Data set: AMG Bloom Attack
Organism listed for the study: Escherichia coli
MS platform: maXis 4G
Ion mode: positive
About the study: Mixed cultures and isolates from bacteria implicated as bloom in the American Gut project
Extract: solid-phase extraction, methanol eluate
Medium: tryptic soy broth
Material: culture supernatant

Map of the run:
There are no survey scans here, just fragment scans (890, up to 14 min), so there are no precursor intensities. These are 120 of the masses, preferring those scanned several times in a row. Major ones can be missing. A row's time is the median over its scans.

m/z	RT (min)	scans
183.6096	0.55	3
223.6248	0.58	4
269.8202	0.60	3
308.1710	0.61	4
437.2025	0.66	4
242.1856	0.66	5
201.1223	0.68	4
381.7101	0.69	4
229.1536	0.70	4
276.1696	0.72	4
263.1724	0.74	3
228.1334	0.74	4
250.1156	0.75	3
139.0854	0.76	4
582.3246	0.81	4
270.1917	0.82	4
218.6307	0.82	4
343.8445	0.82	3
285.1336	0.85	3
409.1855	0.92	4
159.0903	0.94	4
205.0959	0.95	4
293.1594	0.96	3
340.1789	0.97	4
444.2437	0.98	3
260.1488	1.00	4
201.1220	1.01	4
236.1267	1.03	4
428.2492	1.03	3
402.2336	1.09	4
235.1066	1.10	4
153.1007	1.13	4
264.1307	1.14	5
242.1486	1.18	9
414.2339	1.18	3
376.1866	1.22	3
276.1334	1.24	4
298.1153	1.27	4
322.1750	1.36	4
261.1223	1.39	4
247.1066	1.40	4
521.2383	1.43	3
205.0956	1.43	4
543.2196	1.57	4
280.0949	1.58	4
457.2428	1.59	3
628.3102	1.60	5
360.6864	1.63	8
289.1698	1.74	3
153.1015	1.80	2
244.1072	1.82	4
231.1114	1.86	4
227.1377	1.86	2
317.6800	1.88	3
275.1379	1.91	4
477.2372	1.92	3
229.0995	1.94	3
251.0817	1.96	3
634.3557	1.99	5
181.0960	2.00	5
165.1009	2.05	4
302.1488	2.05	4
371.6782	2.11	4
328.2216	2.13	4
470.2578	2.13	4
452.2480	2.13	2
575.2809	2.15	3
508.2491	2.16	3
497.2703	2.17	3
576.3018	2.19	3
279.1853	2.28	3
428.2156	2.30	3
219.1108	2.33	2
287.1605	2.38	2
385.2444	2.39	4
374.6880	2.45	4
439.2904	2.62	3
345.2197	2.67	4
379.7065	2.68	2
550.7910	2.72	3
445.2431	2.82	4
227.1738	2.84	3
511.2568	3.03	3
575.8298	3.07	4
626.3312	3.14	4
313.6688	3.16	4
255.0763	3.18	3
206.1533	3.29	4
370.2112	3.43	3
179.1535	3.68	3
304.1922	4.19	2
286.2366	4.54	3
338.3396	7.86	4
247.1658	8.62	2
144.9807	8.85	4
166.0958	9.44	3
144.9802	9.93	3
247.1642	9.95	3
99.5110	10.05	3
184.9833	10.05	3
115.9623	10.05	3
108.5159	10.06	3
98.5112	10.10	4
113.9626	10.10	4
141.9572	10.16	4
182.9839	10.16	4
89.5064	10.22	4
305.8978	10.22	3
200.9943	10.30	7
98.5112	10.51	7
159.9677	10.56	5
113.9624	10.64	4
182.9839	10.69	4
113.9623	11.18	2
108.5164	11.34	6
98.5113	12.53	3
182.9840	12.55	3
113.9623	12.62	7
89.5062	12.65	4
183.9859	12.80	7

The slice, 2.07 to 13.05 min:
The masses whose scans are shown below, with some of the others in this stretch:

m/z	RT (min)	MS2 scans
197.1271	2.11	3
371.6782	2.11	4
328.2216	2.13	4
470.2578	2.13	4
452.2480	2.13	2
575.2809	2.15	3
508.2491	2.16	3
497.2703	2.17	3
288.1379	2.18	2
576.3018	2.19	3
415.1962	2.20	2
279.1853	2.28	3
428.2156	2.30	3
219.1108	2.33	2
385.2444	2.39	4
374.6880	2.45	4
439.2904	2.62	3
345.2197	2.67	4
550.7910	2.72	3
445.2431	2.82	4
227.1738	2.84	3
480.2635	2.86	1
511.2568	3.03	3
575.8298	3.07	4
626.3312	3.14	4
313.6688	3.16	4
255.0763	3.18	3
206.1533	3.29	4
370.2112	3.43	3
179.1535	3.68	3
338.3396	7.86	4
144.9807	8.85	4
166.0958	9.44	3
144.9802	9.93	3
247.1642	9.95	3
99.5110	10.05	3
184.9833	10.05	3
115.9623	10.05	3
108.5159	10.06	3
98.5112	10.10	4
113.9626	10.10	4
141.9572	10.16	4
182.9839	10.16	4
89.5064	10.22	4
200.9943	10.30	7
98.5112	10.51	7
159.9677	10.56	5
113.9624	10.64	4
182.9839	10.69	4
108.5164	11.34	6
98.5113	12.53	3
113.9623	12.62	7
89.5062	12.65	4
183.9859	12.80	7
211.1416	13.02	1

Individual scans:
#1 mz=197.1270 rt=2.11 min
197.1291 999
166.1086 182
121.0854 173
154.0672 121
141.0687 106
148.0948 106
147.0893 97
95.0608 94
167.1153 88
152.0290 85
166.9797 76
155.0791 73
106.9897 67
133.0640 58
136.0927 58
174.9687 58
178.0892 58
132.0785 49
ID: Best ion formula, uncertain: C10H17N2O2+. A better scan would help confirm this.

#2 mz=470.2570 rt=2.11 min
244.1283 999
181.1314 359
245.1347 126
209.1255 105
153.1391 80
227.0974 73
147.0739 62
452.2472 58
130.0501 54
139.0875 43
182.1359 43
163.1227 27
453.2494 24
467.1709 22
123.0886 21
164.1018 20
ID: Best ion formula, uncertain: C21H36N5O7+. This ion alone may not settle the call. (p = 0.60).
Peak assignments: m/z 130.0501 C5H8NO3+; m/z 139.0875 C7H11N2O+; m/z 153.1391 C9H17N2+; m/z 227.0974 C5H15N4O6+; m/z 244.1283 C10H18N3O4+; m/z 452.2472 C21H34N5O6+

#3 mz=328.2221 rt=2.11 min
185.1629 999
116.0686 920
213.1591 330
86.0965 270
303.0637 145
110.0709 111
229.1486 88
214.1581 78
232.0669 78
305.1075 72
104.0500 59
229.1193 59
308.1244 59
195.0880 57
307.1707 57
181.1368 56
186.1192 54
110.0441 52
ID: C16H30N3O4+; most likely C16H29N3O4 as [M+H]+. No structure assigned. (p = 0.92).
Possible structures for C16H29N3O4 [M+H]+ (probability): 29% Val-Leu-Pro, CC(C)CC(NC(=O)C(N)C(C)C)C(=O)N1CCCC1C(=O)O; 14% Val-Ile-Pro, CCC(C)C(NC(=O)C(N)C(C)C)C(=O)N1CCCC1C(=O)O; 6% Ile-Val-Pro, CCC(C)C(N)C(=O)NC(C(=O)N1CCCC1C(=O)O)C(C)C; 5% Leu-Val-Pro, CC(C)CC(N)C(=O)NC(C(=O)N1CCCC1C(=O)O)C(C)C; 46% not listed
Peak assignments: m/z 86.0965 C5H12N+; m/z 104.0500 C7H6N+; m/z 110.0441 C2H8NO4+; m/z 110.0709 C5H8N3+; m/z 185.1629 C10H21N2O+; m/z 213.1591 C11H21N2O2+; m/z 214.1581 C15H20N+; m/z 229.1193 C10H17N2O4+

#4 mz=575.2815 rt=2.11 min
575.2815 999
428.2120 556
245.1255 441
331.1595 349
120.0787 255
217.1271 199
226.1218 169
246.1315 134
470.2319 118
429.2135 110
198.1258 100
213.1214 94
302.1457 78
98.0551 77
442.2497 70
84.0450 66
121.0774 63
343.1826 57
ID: [M+H]+ of C27H38N6O8; a weak lead is NC(=O)CCC(NC(=O)C1CCCN1C(=O)C1CCCN1C(=O)C(N)Cc1ccccc1)C(=O)NC(CO)C(=O)O or something close to it. (p = 0.67).
Peak assignments: m/z 84.0450 C4H6NO+; m/z 121.0774 C7H9N2+; m/z 198.1258 C14H16N+; m/z 217.1271 C8H17N4O3+; m/z 226.1218 C15H16NO+; m/z 302.1457 C11H20N5O5+; m/z 428.2120 C18H30N5O7+; m/z 442.2497 C21H36N3O7+; m/z 470.2319 C25H32N3O6+; m/z 575.2815 precursor

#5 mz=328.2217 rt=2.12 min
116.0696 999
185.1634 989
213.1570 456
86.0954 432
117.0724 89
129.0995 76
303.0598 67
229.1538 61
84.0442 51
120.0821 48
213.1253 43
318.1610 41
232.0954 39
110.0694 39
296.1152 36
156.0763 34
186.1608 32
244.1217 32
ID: C16H30N3O4+; most likely C16H29N3O4 as [M+H]+. No structure assigned. (p = 0.96).
Possible structures for C16H29N3O4 [M+H]+ (probability): 29% Val-Leu-Pro, CC(C)CC(NC(=O)C(N)C(C)C)C(=O)N1CCCC1C(=O)O; 14% Val-Ile-Pro, CCC(C)C(NC(=O)C(N)C(C)C)C(=O)N1CCCC1C(=O)O; 6% Ile-Val-Pro, CCC(C)C(N)C(=O)NC(C(=O)N1CCCC1C(=O)O)C(C)C; 5% Leu-Val-Pro, CC(C)CC(N)C(=O)NC(C(=O)N1CCCC1C(=O)O)C(C)C; 46% not listed
Peak assignments: m/z 84.0442 C4H6NO+; m/z 86.0954 C5H12N+; m/z 116.0696 C5H10NO2+; m/z 120.0821 C8H10N+; m/z 185.1634 C10H21N2O+; m/z 213.1570 C11H21N2O2+; m/z 229.1538 C11H21N2O3+

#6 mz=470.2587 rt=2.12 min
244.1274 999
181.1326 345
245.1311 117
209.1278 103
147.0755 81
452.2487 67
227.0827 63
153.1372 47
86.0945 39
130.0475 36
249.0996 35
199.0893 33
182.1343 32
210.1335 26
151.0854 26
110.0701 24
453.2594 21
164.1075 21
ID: Best ion formula, uncertain: C21H36N5O7+. This ion alone may not settle the call. (p = 0.71).
Peak assignments: m/z 147.0755 C5H11N2O3+; m/z 153.1372 C9H17N2+; m/z 181.1326 C10H17N2O+; m/z 209.1278 C11H17N2O2+; m/z 244.1274 C10H18N3O4+; m/z 452.2487 C21H34N5O6+

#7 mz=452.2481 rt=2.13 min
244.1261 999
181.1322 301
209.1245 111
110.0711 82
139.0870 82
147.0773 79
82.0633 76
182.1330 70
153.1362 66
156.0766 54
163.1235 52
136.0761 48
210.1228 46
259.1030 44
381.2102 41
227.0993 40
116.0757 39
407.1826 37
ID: Best ion formula, uncertain: C21H34N5O6+. (p = 0.69).
Peak assignments: m/z 82.0633 C5H8N+; m/z 110.0711 C5H8N3+; m/z 136.0761 C8H10NO+; m/z 139.0870 C7H11N2O+; m/z 147.0773 C5H11N2O3+; m/z 156.0766 C6H10N3O2+; m/z 163.1235 C10H15N2+; m/z 181.1322 C10H17N2O+; m/z 209.1245 C6H17N4O4+; m/z 210.1228 C10H16N3O2+; m/z 259.1030 C9H15N4O5+; m/z 381.2102 C18H29N4O5+

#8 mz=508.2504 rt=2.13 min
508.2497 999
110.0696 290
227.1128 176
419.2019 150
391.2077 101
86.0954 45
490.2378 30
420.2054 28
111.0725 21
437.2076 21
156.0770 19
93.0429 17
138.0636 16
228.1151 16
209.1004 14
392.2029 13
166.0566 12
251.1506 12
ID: C22H34N7O7+; most likely C22H33N7O7 as [M+H]+. No structure assigned. (p = 0.88). Class: Polypeptides.
Possible structures for C22H33N7O7 [M+H]+ (probability): 12% CC(C)CC(NC(=O)CNC(=O)C1CCC(=O)N1)C(=O)NC(Cc1cnc[nH]1)C(=O)NC(C)C(=O)O (in silico); 7% CCC(C)C(NC(=O)CNC(=O)C1CCC(=O)N1)C(=O)NC(Cc1cnc[nH]1)C(=O)NC(C)C(=O)O (in silico); 81% not listed
Peak assignments: m/z 86.0954 C5H12N+; m/z 93.0429 C5H5N2+; m/z 110.0696 C5H8N3+; m/z 156.0770 C6H10N3O2+; m/z 391.2077 C18H27N6O4+; m/z 419.2019 C19H27N6O5+; m/z 490.2378 C22H32N7O6+; m/z 508.2497 precursor

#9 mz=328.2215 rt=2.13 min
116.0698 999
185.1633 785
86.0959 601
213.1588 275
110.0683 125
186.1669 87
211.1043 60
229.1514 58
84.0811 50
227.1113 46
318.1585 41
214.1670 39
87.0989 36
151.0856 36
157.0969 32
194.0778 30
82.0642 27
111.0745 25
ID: C16H30N3O4+; most likely C16H29N3O4 as [M+H]+. No structure assigned. (p = 0.95). Class: Carboxylic acids and derivatives.
Possible structures for C16H29N3O4 [M+H]+ (probability): 10% Ile-Val-Pro, CCC(C)C(N)C(=O)NC(C(=O)N1CCCC1C(=O)O)C(C)C; 8% Val-Ile-Pro, CCC(C)C(NC(=O)C(N)C(C)C)C(=O)N1CCCC1C(=O)O; 6% Leu-Val-Pro, CC(C)CC(N)C(=O)NC(C(=O)N1CCCC1C(=O)O)C(C)C; 4% Val-Leu-Pro, CC(C)CC(NC(=O)C(N)C(C)C)C(=O)N1CCCC1C(=O)O; 72% not listed
Peak assignments: m/z 84.0811 C5H10N+; m/z 86.0959 C5H12N+; m/z 116.0698 C5H10NO2+; m/z 185.1633 C10H21N2O+; m/z 213.1588 C11H21N2O2+

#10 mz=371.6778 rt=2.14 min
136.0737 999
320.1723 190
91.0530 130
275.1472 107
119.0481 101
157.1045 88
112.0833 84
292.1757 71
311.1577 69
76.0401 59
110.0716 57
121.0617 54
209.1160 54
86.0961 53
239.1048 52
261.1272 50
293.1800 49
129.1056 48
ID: By mass alone: 86.0961 C5H12N+, 76.0401 C2H6NO2+. No confident formula. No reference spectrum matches.

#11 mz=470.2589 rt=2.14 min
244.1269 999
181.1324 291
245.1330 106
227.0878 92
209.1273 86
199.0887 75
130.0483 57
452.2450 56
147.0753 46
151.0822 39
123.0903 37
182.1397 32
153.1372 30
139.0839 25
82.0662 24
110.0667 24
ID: Best ion formula, uncertain: C21H36N5O7+. This ion alone may not settle the call. (p = 0.58).
Peak assignments: m/z 147.0753 C5H11N2O3+; m/z 181.1324 C10H17N2O+; m/z 209.1273 C11H17N2O2+; m/z 227.0878 C6H15N2O7+; m/z 452.2450 C21H34N5O6+

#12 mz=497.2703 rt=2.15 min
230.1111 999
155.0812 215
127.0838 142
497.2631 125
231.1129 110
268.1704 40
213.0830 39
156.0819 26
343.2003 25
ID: [M+H]+ of C22H36N6O7; a weak lead is CCC(C)C(NC(=O)C1CCCN1C(=O)CN)C(=O)N1CCCC1C(=O)NC(CC(N)=O)C(=O)O or something close to it. (p = 0.52).
Peak assignments: m/z 155.0812 C7H11N2O2+

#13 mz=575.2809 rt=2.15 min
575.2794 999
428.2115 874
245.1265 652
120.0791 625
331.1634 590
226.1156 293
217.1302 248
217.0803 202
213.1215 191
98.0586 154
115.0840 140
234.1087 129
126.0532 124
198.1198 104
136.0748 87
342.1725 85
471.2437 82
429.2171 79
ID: Likely NC(=O)CCC(NC(=O)C1CCCN1C(=O)C1CCCN1C(=O)C(N)Cc1ccccc1)C(=O)NC(CO)C(=O)O or a close isomer (C27H38N6O8, [M+H]+). (p = 0.76).
Peak assignments: m/z 120.0791 C8H10N+; m/z 136.0748 C8H10NO+; m/z 217.0803 C8H13N2O5+; m/z 217.1302 C8H17N4O3+; m/z 234.1087 C8H16N3O5+; m/z 575.2794 precursor

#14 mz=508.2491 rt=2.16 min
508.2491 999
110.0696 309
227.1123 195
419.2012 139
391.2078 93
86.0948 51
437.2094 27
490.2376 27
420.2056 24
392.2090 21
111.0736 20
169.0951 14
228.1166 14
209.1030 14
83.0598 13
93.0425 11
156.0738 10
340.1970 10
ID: C22H34N7O7+; most likely C22H33N7O7 as [M+H]+. No structure assigned. (p = 0.89). Class: Polypeptides.
Possible structures for C22H33N7O7 [M+H]+ (probability): 12% CC(C)CC(NC(=O)CNC(=O)C1CCC(=O)N1)C(=O)NC(Cc1cnc[nH]1)C(=O)NC(C)C(=O)O (in silico); 7% CCC(C)C(NC(=O)CNC(=O)C1CCC(=O)N1)C(=O)NC(Cc1cnc[nH]1)C(=O)NC(C)C(=O)O (in silico); 81% not listed
Peak assignments: m/z 83.0598 C4H7N2+; m/z 86.0948 C5H12N+; m/z 110.0696 C5H8N3+; m/z 391.2078 C18H27N6O4+; m/z 419.2012 C19H27N6O5+; m/z 437.2094 C19H29N6O6+; m/z 490.2376 C22H32N7O6+; m/z 508.2491 precursor

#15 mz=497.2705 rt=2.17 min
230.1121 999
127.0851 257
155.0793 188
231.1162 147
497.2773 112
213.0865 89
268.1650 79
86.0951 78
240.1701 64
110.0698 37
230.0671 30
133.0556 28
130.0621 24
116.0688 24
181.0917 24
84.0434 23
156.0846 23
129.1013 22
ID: [M+H]+ of C22H36N6O7; a weak lead is CCC(C)C(NC(=O)C1CCCN1C(=O)CN)C(=O)N1CCCC1C(=O)NC(CC(N)=O)C(=O)O or something close to it. (p = 0.52). Class: Polypeptides.
Peak assignments: m/z 86.0951 C5H12N+; m/z 230.1121 C9H16N3O4+; m/z 240.1701 C12H22N3O2+; m/z 268.1650 C13H22N3O3+

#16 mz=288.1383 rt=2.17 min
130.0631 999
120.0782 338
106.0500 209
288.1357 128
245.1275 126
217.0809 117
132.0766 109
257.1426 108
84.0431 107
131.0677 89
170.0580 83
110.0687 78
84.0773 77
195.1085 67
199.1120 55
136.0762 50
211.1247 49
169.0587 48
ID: Ranked ion formulas (unconfirmed): C12H22N3O3S+ 0.20. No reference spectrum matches.

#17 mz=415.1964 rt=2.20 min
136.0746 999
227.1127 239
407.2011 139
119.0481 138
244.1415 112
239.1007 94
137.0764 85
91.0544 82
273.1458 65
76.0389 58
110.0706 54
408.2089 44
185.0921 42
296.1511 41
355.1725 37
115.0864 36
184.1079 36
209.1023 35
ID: By mass alone: 91.0544 C7H7+, 76.0389 C2H6NO2+. No confident formula. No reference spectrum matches.

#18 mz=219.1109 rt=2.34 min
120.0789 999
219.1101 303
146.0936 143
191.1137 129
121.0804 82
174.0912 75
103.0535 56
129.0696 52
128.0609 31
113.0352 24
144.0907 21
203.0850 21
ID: C12H15N2O2+; most likely C12H14N2O2 as [M+H]+. No structure assigned. (p = 0.98). Class: Carboxylic acids and derivatives.
Possible structures for C12H14N2O2 [M+H]+ (probability): 45% Cyclo(L-Phe-Ala), CC1NC(=O)C(Cc2ccccc2)NC1=O; 55% not listed
Peak assignments: m/z 103.0535 C8H7+; m/z 120.0789 C8H10N+; m/z 129.0696 C10H9+; m/z 174.0912 C11H12NO+; m/z 219.1101 precursor

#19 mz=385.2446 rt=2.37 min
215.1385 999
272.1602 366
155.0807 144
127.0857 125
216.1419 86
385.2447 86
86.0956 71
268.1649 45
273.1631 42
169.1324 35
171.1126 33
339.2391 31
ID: C18H33N4O5+; most likely C18H32N4O5 as [M+H]+. No structure assigned. (p = 0.99). Class: Polypeptides.
Possible structures for C18H32N4O5 [M+H]+ (probability): 11% CCC(C)C(N)C(=O)NCC(=O)N1CCCC1C(=O)NC(C(=O)O)C(C)C (in silico); 11% CC(C)CC(N)C(=O)NCC(=O)N1CCCC1C(=O)NC(C(=O)O)C(C)C (in silico); 78% not listed
Peak assignments: m/z 86.0956 C5H12N+; m/z 127.0857 C6H11N2O+; m/z 155.0807 C7H11N2O2+; m/z 215.1385 C10H19N2O3+; m/z 268.1649 C13H22N3O3+; m/z 272.1602 C12H22N3O4+; m/z 385.2447 precursor

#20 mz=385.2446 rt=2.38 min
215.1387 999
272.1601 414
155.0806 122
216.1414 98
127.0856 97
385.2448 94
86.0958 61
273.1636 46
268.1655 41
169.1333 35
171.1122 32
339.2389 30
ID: C18H33N4O5+; most likely C18H32N4O5 as [M+H]+. No structure assigned. (p = 0.99).
Possible structures for C18H32N4O5 [M+H]+ (probability): 11% CCC(C)C(N)C(=O)NCC(=O)N1CCCC1C(=O)NC(C(=O)O)C(C)C (in silico); 11% CC(C)CC(N)C(=O)NCC(=O)N1CCCC1C(=O)NC(C(=O)O)C(C)C (in silico); 78% not listed
Peak assignments: m/z 86.0958 C5H12N+; m/z 127.0856 C6H11N2O+; m/z 155.0806 C7H11N2O2+; m/z 215.1387 C10H19N2O3+; m/z 268.1655 C13H22N3O3+; m/z 272.1601 C12H22N3O4+; m/z 385.2448 precursor

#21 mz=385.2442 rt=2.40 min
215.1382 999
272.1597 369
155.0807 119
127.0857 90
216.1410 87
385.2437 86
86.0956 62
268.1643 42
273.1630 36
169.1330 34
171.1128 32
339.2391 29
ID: C18H33N4O5+; most likely C18H32N4O5 as [M+H]+. No structure assigned. (p = 1.00).
Possible structures for C18H32N4O5 [M+H]+ (probability): 11% CCC(C)C(N)C(=O)NCC(=O)N1CCCC1C(=O)NC(C(=O)O)C(C)C (in silico); 11% CC(C)CC(N)C(=O)NCC(=O)N1CCCC1C(=O)NC(C(=O)O)C(C)C (in silico); 78% not listed
Peak assignments: m/z 86.0956 C5H12N+; m/z 127.0857 C6H11N2O+; m/z 155.0807 C7H11N2O2+; m/z 215.1382 C10H19N2O3+; m/z 268.1643 C13H22N3O3+; m/z 272.1597 C12H22N3O4+; m/z 385.2437 precursor

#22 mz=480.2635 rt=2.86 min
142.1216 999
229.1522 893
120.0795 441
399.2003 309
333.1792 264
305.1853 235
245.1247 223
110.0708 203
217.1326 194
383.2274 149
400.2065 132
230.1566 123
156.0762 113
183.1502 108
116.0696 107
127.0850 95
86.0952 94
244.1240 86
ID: By mass alone: 116.0696 C5H10NO2+, 86.0952 C5H12N+. No confident formula. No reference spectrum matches.

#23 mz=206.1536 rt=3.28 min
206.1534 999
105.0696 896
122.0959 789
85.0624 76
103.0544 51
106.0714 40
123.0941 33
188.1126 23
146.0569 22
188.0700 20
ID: C13H20NO+; most likely C13H19NO as [M+H]+. No structure assigned. (p = 0.99). Class: Fatty Acyls.
Possible structures for C13H19NO [M+H]+ (probability): 19% N-(2-phenylethyl)pentanamide, CCCCC(=O)NCCc1ccccc1; 19% 3-methyl-n-(2-phenylethyl)butanamide, CC(C)CC(=O)NCCc1ccccc1; 3% 2-Methylbutyric acid 2-phenylethylamide, CCC(C)C(=O)NCCc1ccccc1; 59% not listed
Peak assignments: m/z 103.0544 C8H7+; m/z 105.0696 C8H9+; m/z 122.0959 C8H12N+; m/z 206.1534 precursor

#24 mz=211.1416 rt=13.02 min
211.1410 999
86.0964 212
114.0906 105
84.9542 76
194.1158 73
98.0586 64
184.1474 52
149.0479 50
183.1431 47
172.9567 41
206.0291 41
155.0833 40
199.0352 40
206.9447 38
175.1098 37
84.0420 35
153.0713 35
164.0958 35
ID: Precursor loses NH3 to 194.1158. By mass alone: 86.0964 C5H12N+. No confident formula. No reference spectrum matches.

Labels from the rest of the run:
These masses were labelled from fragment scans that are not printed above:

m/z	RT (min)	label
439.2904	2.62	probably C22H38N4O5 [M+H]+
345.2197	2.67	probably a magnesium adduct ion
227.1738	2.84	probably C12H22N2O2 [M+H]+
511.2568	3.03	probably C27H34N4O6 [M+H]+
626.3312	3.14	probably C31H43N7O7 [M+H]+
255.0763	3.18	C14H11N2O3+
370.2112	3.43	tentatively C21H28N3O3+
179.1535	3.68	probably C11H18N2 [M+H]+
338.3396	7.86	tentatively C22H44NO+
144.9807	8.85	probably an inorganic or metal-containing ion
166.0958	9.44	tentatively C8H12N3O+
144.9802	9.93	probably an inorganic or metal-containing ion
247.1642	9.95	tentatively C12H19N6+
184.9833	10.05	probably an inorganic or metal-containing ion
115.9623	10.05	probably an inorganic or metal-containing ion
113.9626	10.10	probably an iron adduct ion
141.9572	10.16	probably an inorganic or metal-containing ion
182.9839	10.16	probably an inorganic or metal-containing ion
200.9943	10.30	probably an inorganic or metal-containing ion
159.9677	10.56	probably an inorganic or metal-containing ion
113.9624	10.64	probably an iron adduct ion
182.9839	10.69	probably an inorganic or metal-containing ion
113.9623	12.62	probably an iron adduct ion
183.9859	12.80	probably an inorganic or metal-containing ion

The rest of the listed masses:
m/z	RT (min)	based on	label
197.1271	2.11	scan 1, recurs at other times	tentatively C10H17N2O2+ (perhaps background, or a peak's tail)
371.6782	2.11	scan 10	not assigned
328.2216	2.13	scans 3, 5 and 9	probably C16H29N3O4 [M+H]+
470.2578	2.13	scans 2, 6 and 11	tentatively C21H36N5O7+
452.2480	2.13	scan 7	tentatively C21H34N5O6+
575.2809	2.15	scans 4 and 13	likely NC(=O)CCC(NC(=O)C1CCCN1C(=O)C1CCCN1C(=O)C(N)Cc1ccccc1)C(=O)NC(CO)C(=O)O or an isomer, C27H38N6O8 [M+H]+
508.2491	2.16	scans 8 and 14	probably C22H33N7O7 [M+H]+
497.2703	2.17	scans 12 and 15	tentatively CCC(C)C(NC(=O)C1CCCN1C(=O)CN)C(=O)N1CCCC1C(=O)NC(CC(N)=O)C(=O)O or an isomer, C22H36N6O7 [M+H]+
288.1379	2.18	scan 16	not assigned
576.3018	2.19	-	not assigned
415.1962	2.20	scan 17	not assigned
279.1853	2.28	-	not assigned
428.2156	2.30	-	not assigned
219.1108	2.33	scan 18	probably C12H14N2O2 [M+H]+
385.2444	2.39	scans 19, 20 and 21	probably C18H32N4O5 [M+H]+
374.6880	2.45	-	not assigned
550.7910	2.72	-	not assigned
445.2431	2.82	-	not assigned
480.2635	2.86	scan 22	not assigned
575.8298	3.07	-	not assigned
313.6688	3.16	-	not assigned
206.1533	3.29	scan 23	probably C13H19NO [M+H]+
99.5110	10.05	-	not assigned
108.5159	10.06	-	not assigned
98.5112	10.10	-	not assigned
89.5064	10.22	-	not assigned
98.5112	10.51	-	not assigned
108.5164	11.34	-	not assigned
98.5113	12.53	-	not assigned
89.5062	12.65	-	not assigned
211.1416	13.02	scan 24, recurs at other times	not assigned (perhaps background, or a peak's tail)